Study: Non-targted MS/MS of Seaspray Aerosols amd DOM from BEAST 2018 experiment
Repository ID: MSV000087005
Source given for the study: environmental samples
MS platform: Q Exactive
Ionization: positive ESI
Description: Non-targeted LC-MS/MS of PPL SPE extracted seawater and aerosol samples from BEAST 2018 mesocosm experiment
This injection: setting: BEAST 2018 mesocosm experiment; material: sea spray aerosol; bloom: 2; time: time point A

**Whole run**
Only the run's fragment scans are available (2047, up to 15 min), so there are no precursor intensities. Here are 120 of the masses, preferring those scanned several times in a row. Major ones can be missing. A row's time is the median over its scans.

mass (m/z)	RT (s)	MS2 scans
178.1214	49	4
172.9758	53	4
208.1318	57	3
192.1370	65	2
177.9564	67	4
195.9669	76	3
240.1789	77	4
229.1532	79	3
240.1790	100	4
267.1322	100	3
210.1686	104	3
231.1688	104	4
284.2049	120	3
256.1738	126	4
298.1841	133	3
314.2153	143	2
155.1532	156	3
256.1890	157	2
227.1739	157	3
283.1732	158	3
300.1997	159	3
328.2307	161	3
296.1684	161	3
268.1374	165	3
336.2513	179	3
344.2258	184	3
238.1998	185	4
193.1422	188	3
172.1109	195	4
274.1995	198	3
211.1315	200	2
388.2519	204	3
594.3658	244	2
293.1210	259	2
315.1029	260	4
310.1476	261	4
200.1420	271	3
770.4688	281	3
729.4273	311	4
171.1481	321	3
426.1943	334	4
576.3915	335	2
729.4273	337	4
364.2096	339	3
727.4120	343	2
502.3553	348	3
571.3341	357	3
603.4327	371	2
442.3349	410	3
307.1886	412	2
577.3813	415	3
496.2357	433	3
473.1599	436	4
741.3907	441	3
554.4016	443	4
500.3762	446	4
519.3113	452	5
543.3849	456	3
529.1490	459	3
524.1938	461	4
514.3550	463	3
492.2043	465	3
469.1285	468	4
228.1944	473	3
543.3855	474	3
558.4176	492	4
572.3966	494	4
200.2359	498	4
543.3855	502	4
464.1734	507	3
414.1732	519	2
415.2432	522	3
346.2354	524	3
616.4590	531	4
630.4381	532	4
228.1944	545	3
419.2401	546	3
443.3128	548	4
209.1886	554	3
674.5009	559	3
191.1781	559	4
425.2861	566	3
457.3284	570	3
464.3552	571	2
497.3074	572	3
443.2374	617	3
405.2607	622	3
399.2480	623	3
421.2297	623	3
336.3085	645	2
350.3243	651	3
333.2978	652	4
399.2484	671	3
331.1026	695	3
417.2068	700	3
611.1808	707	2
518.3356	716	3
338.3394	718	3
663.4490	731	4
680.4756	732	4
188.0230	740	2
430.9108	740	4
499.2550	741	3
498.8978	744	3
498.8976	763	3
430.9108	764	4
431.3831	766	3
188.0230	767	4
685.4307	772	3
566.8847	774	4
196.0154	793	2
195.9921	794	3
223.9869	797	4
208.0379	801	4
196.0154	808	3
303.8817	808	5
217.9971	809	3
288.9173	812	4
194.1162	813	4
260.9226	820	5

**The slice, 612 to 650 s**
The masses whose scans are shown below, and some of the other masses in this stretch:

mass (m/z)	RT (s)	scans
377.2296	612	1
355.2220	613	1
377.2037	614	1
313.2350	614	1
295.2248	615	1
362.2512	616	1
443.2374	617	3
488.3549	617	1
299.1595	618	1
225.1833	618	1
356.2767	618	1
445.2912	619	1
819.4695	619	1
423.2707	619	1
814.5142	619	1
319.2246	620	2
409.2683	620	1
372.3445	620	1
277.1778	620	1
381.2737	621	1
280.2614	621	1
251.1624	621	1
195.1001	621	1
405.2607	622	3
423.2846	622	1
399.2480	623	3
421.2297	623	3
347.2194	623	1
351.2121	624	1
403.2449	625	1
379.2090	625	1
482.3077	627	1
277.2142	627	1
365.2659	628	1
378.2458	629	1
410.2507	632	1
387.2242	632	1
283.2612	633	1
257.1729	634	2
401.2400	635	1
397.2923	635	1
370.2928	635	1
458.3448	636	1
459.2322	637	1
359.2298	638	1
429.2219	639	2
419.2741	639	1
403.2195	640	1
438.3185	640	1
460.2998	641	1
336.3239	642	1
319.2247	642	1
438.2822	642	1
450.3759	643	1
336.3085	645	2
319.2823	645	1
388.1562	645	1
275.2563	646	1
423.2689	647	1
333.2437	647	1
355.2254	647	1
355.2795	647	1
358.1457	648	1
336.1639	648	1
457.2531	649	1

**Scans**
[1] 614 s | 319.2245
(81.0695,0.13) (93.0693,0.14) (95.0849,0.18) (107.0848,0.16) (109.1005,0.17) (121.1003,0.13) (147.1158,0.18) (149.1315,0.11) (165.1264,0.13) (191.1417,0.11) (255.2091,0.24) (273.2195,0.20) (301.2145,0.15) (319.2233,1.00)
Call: Composition C20H31O3+; not identified further. (p = 1.00). Class: Prenol lipids.
Fragment ions: 81.0695 C6H9+; 93.0693 C7H9+; 95.0849 C7H11+; 107.0848 C8H11+; 109.1005 C8H13+; 121.1003 C9H13+ (loss of C11H18O3); 147.1158 C11H15+ (loss of C9H16O3); 149.1315 C11H17+ (loss of C9H14O3); 165.1264 C11H17O+ (loss of C9H14O2); 191.1417 C13H19O+ (loss of C7H12O2); 255.2091 C19H27+ (loss of CH2O2 + H2O); 273.2195 C19H29O+ (loss of CH2O2); 301.2145 C20H29O2+ (loss of H2O); 319.2233 C20H31O3+ precursor

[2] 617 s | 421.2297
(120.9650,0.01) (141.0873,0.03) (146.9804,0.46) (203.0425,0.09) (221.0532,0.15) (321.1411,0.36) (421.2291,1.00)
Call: Composition C18H39NaO7P+; not identified further. (p = 1.00). Class: Organic phosphoric acids and derivatives.
Fragment ions: 141.0873 C6H14NaO2+; 146.9804 C2H5NaO4P+; 203.0425 C6H13NaO4P+; 221.0532 C6H15NaO5P+; 321.1411 C12H27NaO6P+ (loss of C6H12O); 421.2291 C18H39NaO7P+ precursor

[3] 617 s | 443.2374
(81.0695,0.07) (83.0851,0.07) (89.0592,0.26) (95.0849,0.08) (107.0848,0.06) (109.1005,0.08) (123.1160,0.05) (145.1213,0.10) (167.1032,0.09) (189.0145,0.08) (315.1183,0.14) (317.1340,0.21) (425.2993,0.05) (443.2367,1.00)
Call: Likely formula C24H36O6 ([M+Na]+, ion C24H36NaO6+). (p = 0.95).
Fragment ions: 81.0695 C6H9+; 83.0851 C6H11+; 95.0849 C7H11+; 107.0848 C8H11+; 109.1005 C8H13+; 123.1160 C9H15+; 145.1213 C8H17O2+; 167.1032 C8H16NaO2+; 189.0145 C8H6NaO4+; 315.1183 C16H20NaO5+ (loss of C8H16O); 317.1340 C16H22NaO5+ (loss of C8H14O); 443.2367 C24H36NaO6+ precursor

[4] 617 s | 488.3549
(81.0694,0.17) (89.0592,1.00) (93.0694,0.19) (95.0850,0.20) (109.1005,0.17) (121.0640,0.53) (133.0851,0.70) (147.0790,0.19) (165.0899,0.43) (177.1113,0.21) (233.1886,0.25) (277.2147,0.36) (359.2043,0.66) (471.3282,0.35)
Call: Tentatively CC(C)(C)CC(C)(C)c1ccc(OCCOCCOCCOCCOCCOCCO)cc1 (C26H46O7, [M+NH4]+). (p = 0.51). Class: Benzene and substituted derivatives.
Chance of each structure for C26H46O7 [M+NH4]+: CC(C)(C)CC(C)(C)c1ccc(OCCOCCOCCOCCOCCOCCO)cc1: 51%; other: 49%
Fragment ions: 81.0694 C6H9+; 93.0694 C7H9+; 95.0850 C7H11+; 109.1005 C8H13+; 121.0640 C8H9O+; 147.0790 C10H11O+; 165.0899 C10H13O2+; 233.1886 C16H25O+; 359.2043 C18H31O7+ (loss of C8H19N); 471.3282 C26H47O7+ (loss of NH3)

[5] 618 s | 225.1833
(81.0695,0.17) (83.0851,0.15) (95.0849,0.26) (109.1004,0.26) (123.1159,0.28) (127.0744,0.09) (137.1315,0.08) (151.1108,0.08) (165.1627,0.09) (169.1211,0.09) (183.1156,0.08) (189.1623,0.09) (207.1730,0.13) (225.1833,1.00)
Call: Composition C14H25O2+; not identified further. (p = 1.00).
Fragment ions: 81.0695 C6H9+ (loss of C8H16O2); 83.0851 C6H11+ (loss of C8H14O2); 95.0849 C7H11+ (loss of C7H14O2); 109.1004 C8H13+ (loss of C6H12O2); 123.1159 C9H15+ (loss of C5H10O2); 127.0744 C7H11O2+ (loss of C7H14); 137.1315 C10H17+ (loss of C4H8O2); 151.1108 C10H15O+ (loss of C4H10O); 165.1627 C12H21+ (loss of C2H4O2); 169.1211 C10H17O2+ (loss of C4H8); 189.1623 C14H21+ (loss of 2 H2O); 207.1730 C14H23O+ (loss of H2O); 225.1833 C14H25O2+ precursor

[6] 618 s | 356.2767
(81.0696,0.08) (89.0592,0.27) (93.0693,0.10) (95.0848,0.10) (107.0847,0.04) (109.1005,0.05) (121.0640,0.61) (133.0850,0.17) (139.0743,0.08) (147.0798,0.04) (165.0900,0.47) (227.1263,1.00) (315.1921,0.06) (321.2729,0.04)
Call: Likely formula C20H34O4 ([M+NH4]+, ion C20H38NO4+). (p = 0.95). Class: Benzene and substituted derivatives.
Chance of each structure for C20H34O4 [M+NH4]+: CC(C)(C)CC(C)(C)c1ccc(OCCOCCOCCO)cc1: 49%; other: 51%
Fragment ions: 81.0696 C6H9+; 93.0693 C7H9+; 95.0848 C7H11+; 107.0847 C8H11+; 109.1005 C8H13+; 121.0640 C8H9O+; 139.0743 C8H11O2+; 165.0900 C10H13O2+; 227.1263 C12H19O4+ (loss of C8H19N)

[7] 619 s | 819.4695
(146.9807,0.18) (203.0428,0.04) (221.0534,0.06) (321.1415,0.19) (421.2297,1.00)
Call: Composition C36H78NaO14P2+; not identified further. (p = 0.99). Class: Organic phosphoric acids and derivatives.
Fragment ions: 221.0534 C6H15NaO5P+; 321.1415 C12H27NaO6P+; 421.2297 C18H39NaO7P+

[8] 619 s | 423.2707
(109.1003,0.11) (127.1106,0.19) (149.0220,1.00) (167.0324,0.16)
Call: Ion formula probably C24H39O6+. (p = 0.68).
Fragment ions: 109.1003 C8H13+; 127.1106 C8H15O+; 149.0220 C8H5O3+; 167.0324 C8H7O4+

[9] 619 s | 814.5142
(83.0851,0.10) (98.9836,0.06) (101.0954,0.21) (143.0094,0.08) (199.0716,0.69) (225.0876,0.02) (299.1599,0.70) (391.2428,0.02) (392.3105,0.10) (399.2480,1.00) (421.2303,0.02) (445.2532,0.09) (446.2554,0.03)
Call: [2M+NH4]+ of C18H39O7P, probably Tri(butoxyethyl)phosphate, CCCCOCCOP(=O)(OCCOCCCC)OCCOCCCC. (p = 0.78). Class: Organic phosphoric acids and derivatives. This ion alone may not settle the call.
Fragment ions: 83.0851 C6H11+; 98.9836 H4O4P+; 101.0954 C6H13O+ from *CCOCCCC; 143.0094 C2H8O5P+; 199.0716 C6H16O5P+; 299.1599 C12H28O6P+ from *OP(=O)(OCCOCCCC)OCCOCCCC; 399.2480 C18H40O7P+; 445.2532 C19H42O9P+

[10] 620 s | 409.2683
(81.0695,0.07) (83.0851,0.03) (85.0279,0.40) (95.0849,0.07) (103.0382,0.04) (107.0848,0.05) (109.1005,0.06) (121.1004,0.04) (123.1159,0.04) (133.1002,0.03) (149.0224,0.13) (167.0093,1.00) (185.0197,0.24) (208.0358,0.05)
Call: Ion formula probably C20H42O6P+. (p = 0.65).
Fragment ions: 81.0695 C6H9+; 85.0279 C4H5O2+; 95.0849 C7H11+; 103.0382 C4H7O3+; 107.0848 C8H11+; 109.1005 C8H13+; 123.1159 C9H15+; 167.0093 C4H8O5P+; 185.0197 C4H10O6P+

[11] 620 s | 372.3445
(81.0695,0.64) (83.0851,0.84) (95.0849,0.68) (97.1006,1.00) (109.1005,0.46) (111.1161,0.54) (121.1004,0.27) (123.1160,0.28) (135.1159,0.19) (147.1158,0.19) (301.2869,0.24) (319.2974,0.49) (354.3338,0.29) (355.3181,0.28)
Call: Composition C22H46NO3+; not identified further. (p = 1.00).
Fragment ions: 81.0695 C6H9+; 83.0851 C6H11+; 95.0849 C7H11+; 97.1006 C7H13+; 109.1005 C8H13+; 111.1161 C8H15+; 121.1004 C9H13+; 123.1160 C9H15+; 135.1159 C10H15+; 147.1158 C11H15+; 301.2869 C22H37+; 319.2974 C22H39O+ (loss of 2 H2O + NH3); 354.3338 C22H44NO2+ (loss of H2O); 355.3181 C22H43O3+ (loss of NH3)

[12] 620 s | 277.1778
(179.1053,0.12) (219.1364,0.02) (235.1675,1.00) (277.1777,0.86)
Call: Likely formula C17H24O3 ([M+H]+, ion C17H25O3+). (p = 0.74).
Chance of each structure for C17H24O3 [M+H]+: (3,6-ditert-butyl-2-formylphenyl) acetate, CC(=O)Oc1c(C(C)(C)C)ccc(C(C)(C)C)c1C=O: 9%; (2,6-ditert-butyl-4-formylphenyl) acetate, CC(=O)Oc1c(C(C)(C)C)cc(C=O)cc1C(C)(C)C: 4%; CC(=O)OC=C1C=C(C(C)(C)C)C(=O)C(C(C)(C)C)=C1: 3%; other: 84%
Fragment ions: 179.1053 C11H15O2+ (loss of C6H10O); 235.1675 C15H23O2+ (loss of C2H2O); 277.1777 C17H25O3+ precursor

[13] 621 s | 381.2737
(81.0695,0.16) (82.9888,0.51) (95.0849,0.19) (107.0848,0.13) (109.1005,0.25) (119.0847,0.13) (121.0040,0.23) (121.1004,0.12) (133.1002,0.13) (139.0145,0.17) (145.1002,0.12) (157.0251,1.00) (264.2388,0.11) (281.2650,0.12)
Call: Fragments with one fitting formula: 145.1002 C11H13+, 133.1002 C10H13+, 121.1004 C9H13+, 119.0847 C9H11+, 109.1005 C8H13+, 107.0848 C8H11+, 95.0849 C7H11+, 81.0695 C6H9+. Ranked ion formulas (unconfirmed): C19H42O5P+, score 0.18.

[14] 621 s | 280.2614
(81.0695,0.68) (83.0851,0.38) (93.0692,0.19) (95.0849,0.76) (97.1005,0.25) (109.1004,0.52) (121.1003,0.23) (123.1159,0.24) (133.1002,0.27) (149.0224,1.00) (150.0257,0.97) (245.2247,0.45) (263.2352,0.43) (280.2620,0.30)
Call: Composition C18H34NO+; not identified further. (p = 0.97). Class: Fatty Acyls.
Fragment ions: 81.0695 C6H9+ (loss of C12H25NO); 83.0851 C6H11+ (loss of C12H23NO); 93.0692 C7H9+ (loss of C11H25NO); 95.0849 C7H11+ (loss of C11H23NO); 97.1005 C7H13+ (loss of C11H21NO); 109.1004 C8H13+ (loss of C10H21NO); 121.1003 C9H13+ (loss of C9H21NO); 123.1159 C9H15+ (loss of C9H19NO); 133.1002 C10H13+; 245.2247 C18H29+ (loss of H2O + NH3); 263.2352 C18H31O+ (loss of NH3); 280.2620 C18H34NO+ precursor

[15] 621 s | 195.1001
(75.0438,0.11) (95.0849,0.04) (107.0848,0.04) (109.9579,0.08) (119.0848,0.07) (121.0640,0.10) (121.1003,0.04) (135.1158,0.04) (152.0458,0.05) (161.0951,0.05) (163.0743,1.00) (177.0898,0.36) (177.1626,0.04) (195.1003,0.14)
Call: Composition C11H15O3+; not identified further. (p = 1.00).
Fragment ions: 75.0438 C3H7O2+ (loss of C8H8O); 119.0848 C9H11+ (loss of C2H4O3); 121.0640 C8H9O+ (loss of C3H6O2); 163.0743 C10H11O2+ (loss of CH4O); 177.0898 C11H13O2+ (loss of H2O); 195.1003 C11H15O3+ precursor

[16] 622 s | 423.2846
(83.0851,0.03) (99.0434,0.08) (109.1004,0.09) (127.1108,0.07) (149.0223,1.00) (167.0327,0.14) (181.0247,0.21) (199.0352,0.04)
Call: Fragments with one fitting formula: 127.1108 C8H15O+, 109.1004 C8H13+, 99.0434 C5H7O2+. Ranked ion formulas (unconfirmed): C21H44O6P+, score 0.42.

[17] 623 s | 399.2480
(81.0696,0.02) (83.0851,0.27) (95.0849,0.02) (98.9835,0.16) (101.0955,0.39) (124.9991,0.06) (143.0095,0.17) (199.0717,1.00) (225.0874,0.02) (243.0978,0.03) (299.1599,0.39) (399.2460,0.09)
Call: Appears at about the same time as scan 9, and the two masses fit one molecule, C18H39O7P, as [2M+NH4]+ there and [M+H]+ here. [M+H]+, C18H39O7P, CCCCOCCOP(=O)(OCCOCCCC)OCCOCCCC, Tri(butoxyethyl)phosphate [level 2]. Belongs to Organic phosphoric acids and derivatives.
Fragment ions: 83.0851 C6H11+; 98.9835 H4O4P+; 101.0955 C6H13O+ from *CCOCCCC; 124.9991 C2H6O4P+; 143.0095 C2H8O5P+; 199.0717 C6H16O5P+; 225.0874 C8H18O5P+ (loss of C10H22O2); 243.0978 C8H20O6P+ (loss of C10H20O); 299.1599 C12H28O6P+ from *OP(=O)(OCCOCCCC)OCCOCCCC; 399.2460 C18H40O7P+ precursor

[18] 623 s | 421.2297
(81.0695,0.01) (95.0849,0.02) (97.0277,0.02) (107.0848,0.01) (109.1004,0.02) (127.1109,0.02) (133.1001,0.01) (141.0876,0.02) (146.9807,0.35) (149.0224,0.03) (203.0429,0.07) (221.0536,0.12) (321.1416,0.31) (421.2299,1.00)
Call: Composition C18H39NaO7P+; not identified further. (p = 1.00). Class: Organic phosphoric acids and derivatives.
Fragment ions: 95.0849 C7H11+; 97.0277 C5H5O2+; 109.1004 C8H13+; 127.1109 C8H15O+; 141.0876 C6H14NaO2+; 146.9807 C2H5NaO4P+; 203.0429 C6H13NaO4P+; 221.0536 C6H15NaO5P+; 321.1416 C12H27NaO6P+ (loss of C6H12O); 421.2299 C18H39NaO7P+ precursor

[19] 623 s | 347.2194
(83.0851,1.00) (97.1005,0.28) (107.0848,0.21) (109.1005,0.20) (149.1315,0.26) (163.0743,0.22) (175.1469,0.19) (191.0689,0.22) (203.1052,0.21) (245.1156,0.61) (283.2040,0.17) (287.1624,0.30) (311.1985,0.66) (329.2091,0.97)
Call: Composition C21H31O4+; not identified further. (p = 1.00).
Fragment ions: 83.0851 C6H11+; 97.1005 C7H13+; 107.0848 C8H11+; 109.1005 C8H13+; 149.1315 C11H17+ (loss of C10H14O4); 163.0743 C10H11O2+ (loss of C11H20O2); 175.1469 C13H19+ (loss of C8H12O4); 191.0689 C11H11O3+ (loss of C10H20O); 203.1052 C13H15O2+ (loss of C8H16O2); 245.1156 C15H17O3+ (loss of C6H14O); 283.2040 C20H27O+ (loss of CH2O2 + H2O); 287.1624 C18H23O3+ (loss of C3H8O); 311.1985 C21H27O2+ (loss of 2 H2O); 329.2091 C21H29O3+ (loss of H2O)

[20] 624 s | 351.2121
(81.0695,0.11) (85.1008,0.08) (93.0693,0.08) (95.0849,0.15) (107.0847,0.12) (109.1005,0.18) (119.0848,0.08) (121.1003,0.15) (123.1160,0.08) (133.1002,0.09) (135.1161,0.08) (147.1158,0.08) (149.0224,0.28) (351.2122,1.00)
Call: Ion formula probably C18H32NaO5+. The call may need more than this one scan. (p = 0.51).
Fragment ions: 81.0695 C6H9+; 85.1008 C6H13+; 93.0693 C7H9+; 95.0849 C7H11+; 107.0847 C8H11+; 109.1005 C8H13+; 119.0848 C9H11+; 121.1003 C9H13+; 123.1160 C9H15+; 133.1002 C10H13+; 135.1161 C10H15+; 147.1158 C11H15+; 351.2122 C18H32NaO5+ precursor

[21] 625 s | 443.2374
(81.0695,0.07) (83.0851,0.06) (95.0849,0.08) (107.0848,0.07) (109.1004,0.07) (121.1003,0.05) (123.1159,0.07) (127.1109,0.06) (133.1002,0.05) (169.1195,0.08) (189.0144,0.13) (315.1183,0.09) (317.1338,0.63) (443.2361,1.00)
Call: Likely formula C24H36O6 ([M+Na]+, ion C24H36NaO6+). (p = 0.98).
Fragment ions: 81.0695 C6H9+; 83.0851 C6H11+; 95.0849 C7H11+; 107.0848 C8H11+; 109.1004 C8H13+; 121.1003 C9H13+; 123.1159 C9H15+; 127.1109 C8H15O+; 133.1002 C10H13+; 169.1195 C8H18NaO2+; 189.0144 C8H6NaO4+; 315.1183 C16H20NaO5+ (loss of C8H16O); 317.1338 C16H22NaO5+ (loss of C8H14O); 443.2361 C24H36NaO6+ precursor

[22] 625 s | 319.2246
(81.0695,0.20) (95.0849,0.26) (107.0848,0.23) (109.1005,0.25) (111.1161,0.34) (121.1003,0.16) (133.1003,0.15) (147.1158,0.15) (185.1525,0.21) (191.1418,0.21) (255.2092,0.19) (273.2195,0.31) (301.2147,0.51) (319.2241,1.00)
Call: Composition C20H31O3+; not identified further. (p = 1.00).
Fragment ions: 81.0695 C6H9+; 95.0849 C7H11+; 107.0848 C8H11+; 109.1005 C8H13+; 111.1161 C8H15+; 121.1003 C9H13+ (loss of C11H18O3); 133.1003 C10H13+ (loss of C10H18O3); 147.1158 C11H15+ (loss of C9H16O3); 185.1525 C11H21O2+ (loss of C9H10O); 191.1418 C13H19O+ (loss of C7H12O2); 255.2092 C19H27+ (loss of CH2O2 + H2O); 273.2195 C19H29O+ (loss of CH2O2); 301.2147 C20H29O2+ (loss of H2O); 319.2241 C20H31O3+ precursor

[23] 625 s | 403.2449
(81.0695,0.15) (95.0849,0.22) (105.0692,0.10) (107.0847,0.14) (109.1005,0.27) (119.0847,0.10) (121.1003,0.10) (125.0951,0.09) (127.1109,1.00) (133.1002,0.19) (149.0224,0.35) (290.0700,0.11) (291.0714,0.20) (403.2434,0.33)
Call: Likely formula C24H34O5 ([M+H]+, ion C24H35O5+). (p = 0.83).
Fragment ions: 81.0695 C6H9+; 95.0849 C7H11+; 105.0692 C8H9+; 107.0847 C8H11+; 109.1005 C8H13+; 119.0847 C9H11+; 121.1003 C9H13+; 125.0951 C8H13O+; 127.1109 C8H15O+; 133.1002 C10H13+; 149.0224 C8H5O3+; 403.2434 C24H35O5+ precursor

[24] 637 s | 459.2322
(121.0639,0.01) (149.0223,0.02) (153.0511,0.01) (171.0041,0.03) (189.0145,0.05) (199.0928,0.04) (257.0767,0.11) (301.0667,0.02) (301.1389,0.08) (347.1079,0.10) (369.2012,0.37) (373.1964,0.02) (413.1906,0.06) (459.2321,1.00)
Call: Likely formula C24H36O7 ([M+Na]+, ion C24H36NaO7+). (p = 0.92).
Fragment ions: 149.0223 C8H5O3+; 189.0145 C8H6NaO4+; 199.0928 C8H16NaO4+; 257.0767 C13H14NaO4+; 301.0667 C14H14NaO6+ (loss of C10H22O); 301.1389 C16H22NaO4+ (loss of C8H14O3); 347.1079 C16H20NaO7+ (loss of C8H16); 369.2012 C21H30NaO4+ (loss of C3H6O3); 373.1964 C20H30NaO5+ (loss of C4H6O2); 413.1906 C22H30NaO6+ (loss of C2H6O); 459.2321 C24H36NaO7+ precursor

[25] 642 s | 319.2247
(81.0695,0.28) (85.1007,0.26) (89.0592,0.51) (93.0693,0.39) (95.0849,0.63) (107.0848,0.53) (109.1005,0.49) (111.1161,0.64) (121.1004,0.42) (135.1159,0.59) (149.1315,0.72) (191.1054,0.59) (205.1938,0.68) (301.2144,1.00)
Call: Likely formula C20H30O3 ([M+H]+, ion C20H31O3+). (p = 0.81).
Fragment ions: 81.0695 C6H9+; 85.1007 C6H13+; 93.0693 C7H9+; 95.0849 C7H11+; 107.0848 C8H11+; 109.1005 C8H13+; 111.1161 C8H15+; 121.1004 C9H13+ (loss of C11H18O3); 135.1159 C10H15+ (loss of C10H16O3); 149.1315 C11H17+ (loss of C9H14O3); 191.1054 C12H15O2+ (loss of C8H16O); 205.1938 C15H25+ (loss of C5H6O3); 301.2144 C20H29O2+ (loss of H2O)

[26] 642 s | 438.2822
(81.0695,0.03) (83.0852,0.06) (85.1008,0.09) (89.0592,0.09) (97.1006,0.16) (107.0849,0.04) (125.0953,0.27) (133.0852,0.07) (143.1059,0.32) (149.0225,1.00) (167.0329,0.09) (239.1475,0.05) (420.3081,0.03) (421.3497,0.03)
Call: Composition C24H40NO6+; not identified further. (p = 0.95). Class: Benzene and substituted derivatives.
Fragment ions: 83.0852 C6H11+; 85.1008 C6H13+; 97.1006 C7H13+; 125.0953 C8H13O+; 143.1059 C8H15O2+; 149.0225 C8H5O3+; 167.0329 C8H7O4+; 239.1475 C10H23O6+ (loss of C14H17N)

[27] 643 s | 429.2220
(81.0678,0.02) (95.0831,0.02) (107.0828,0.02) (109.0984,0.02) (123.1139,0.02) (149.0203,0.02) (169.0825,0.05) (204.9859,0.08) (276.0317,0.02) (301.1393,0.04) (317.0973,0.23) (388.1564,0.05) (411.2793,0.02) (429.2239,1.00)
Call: Likely formula C23H34O6 ([M+Na]+, ion C23H34NaO6+). (p = 0.97).
Chance of each structure for C23H34O6 [M+Na]+: CCCCCCCCOC(=O)c1ccccc1C(=O)OCC1(CC)COCOC1: 10%; other: 90%
Fragment ions: 149.0203 C6H6NaO3+; 169.0825 C7H14NaO3+; 301.1393 C16H22NaO4+ (loss of C7H12O2); 317.0973 C15H18NaO6+ (loss of C8H16); 429.2239 C23H34NaO6+ precursor

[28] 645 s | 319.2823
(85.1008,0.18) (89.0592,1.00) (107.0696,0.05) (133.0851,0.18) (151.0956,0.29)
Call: Tentative: Triethylene Glycol Monododecyl Ether (C18H38O4, [M+H]+), CCCCCCCCCCCCOCCOCCOCCO, or a close isomer. Chain isomers are possible.
Fragment ions: 85.1008 C6H13+; 107.0696 C4H11O3+; 151.0956 C6H15O4+ (loss of C12H24)

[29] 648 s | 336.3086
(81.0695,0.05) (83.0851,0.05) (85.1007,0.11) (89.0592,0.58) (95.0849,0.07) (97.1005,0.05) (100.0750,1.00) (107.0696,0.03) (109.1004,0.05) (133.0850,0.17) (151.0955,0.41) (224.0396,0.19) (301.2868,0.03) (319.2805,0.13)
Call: Comes out with scan 28, and together they fit one molecule, C18H38O4, as [M+H]+ there and [M+NH4]+ here. That would make the ion C18H42NO4+.
Fragment ions: 81.0695 C6H9+; 83.0851 C6H11+; 85.1007 C6H13+; 95.0849 C7H11+; 97.1005 C7H13+; 109.1004 C8H13+; 151.0955 C6H15O4+ (loss of C12H27N)

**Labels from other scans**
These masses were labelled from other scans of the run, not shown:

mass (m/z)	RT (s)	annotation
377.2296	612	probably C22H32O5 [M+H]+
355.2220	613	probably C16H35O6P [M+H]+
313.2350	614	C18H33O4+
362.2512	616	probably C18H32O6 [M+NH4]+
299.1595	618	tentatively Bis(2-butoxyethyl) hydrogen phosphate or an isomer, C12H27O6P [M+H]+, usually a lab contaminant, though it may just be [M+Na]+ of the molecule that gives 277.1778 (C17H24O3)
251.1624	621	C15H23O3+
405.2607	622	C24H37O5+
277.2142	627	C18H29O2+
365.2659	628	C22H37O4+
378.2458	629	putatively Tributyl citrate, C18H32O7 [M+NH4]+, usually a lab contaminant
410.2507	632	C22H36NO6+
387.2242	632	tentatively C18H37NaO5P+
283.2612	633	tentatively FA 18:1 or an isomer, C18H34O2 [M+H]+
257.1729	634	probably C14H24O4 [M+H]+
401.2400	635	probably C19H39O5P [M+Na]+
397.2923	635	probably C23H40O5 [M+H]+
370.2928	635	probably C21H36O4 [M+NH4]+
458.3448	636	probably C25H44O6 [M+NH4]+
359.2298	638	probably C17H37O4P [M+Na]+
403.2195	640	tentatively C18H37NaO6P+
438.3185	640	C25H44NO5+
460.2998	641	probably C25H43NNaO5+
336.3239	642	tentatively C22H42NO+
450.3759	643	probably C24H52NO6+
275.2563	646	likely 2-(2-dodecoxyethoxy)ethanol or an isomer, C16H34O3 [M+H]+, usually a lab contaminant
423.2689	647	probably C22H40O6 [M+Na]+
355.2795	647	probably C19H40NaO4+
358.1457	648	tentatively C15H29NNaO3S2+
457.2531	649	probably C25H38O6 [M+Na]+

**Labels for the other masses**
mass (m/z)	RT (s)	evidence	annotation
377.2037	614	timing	probably [M+Na]+ of the molecule that gives 355.2220 (C16H35O6P)
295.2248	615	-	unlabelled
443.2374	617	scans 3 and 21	probably C24H36O6 [M+Na]+
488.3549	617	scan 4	tentatively CC(C)(C)CC(C)(C)c1ccc(OCCOCCOCCOCCOCCOCCO)cc1, C26H46O7 [M+NH4]+, usually a lab contaminant
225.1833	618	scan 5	C14H25O2+
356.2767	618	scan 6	probably C20H34O4 [M+NH4]+
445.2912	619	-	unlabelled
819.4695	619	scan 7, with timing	probably [2M+Na]+ of the molecule that gives 399.2480 (putatively Tri(butoxyethyl)phosphate), usually a lab contaminant
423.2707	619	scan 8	tentatively C24H39O6+
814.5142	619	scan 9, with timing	probably [2M+NH4]+ of the molecule that gives 399.2480 (putatively Tri(butoxyethyl)phosphate), usually a lab contaminant
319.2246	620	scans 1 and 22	C20H31O3+
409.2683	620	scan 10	tentatively C20H42O6P+
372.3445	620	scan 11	C22H46NO3+
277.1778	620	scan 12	probably C17H24O3 [M+H]+
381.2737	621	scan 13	unlabelled
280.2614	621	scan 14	C18H34NO+
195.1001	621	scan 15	C11H15O3+
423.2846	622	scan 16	unlabelled
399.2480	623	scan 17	putatively Tri(butoxyethyl)phosphate, C18H39O7P [M+H]+, usually a lab contaminant
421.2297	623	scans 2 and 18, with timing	probably [M+Na]+ of the molecule that gives 399.2480 (putatively Tri(butoxyethyl)phosphate), usually a lab contaminant
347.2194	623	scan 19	C21H31O4+
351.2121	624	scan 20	tentatively C18H32NaO5+
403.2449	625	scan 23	probably C24H34O5 [M+H]+
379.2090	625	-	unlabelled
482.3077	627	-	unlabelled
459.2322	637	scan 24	probably C24H36O7 [M+Na]+
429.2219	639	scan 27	probably C23H34O6 [M+Na]+
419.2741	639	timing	probably [M+Na]+ of the molecule that gives 397.2923 (C23H40O5)
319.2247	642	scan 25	probably C20H30O3 [M+H]+
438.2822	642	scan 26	C24H40NO6+
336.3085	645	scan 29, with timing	probably [M+NH4]+ of the molecule that gives 319.2823 (tentatively Triethylene Glycol Monododecyl Ether or an isomer), usually a lab contaminant
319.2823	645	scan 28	tentatively Triethylene Glycol Monododecyl Ether or an isomer, C18H38O4 [M+H]+, usually a lab contaminant
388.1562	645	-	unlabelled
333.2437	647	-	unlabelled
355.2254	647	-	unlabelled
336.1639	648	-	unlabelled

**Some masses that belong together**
- At 613 s, 2 masses probably come from one molecule, C16H35O6P: 355.2220 [M+H]+ and 377.2037 [M+Na]+.
- At 623 s, 4 masses probably come from one molecule, putatively Tri(butoxyethyl)phosphate (C18H39O7P), usually a lab contaminant: 399.2480 [M+H]+, 421.2297 [M+Na]+, 819.4695 [2M+Na]+ and 814.5142 [2M+NH4]+.
- At 635 s, 2 masses probably come from one molecule, C23H40O5: 397.2923 [M+H]+ and 419.2741 [M+Na]+.
- At 645 s, 2 masses probably come from one molecule, tentatively Triethylene Glycol Monododecyl Ether or an isomer (C18H38O4), usually a lab contaminant: 319.2823 [M+H]+ and 336.3085 [M+NH4]+.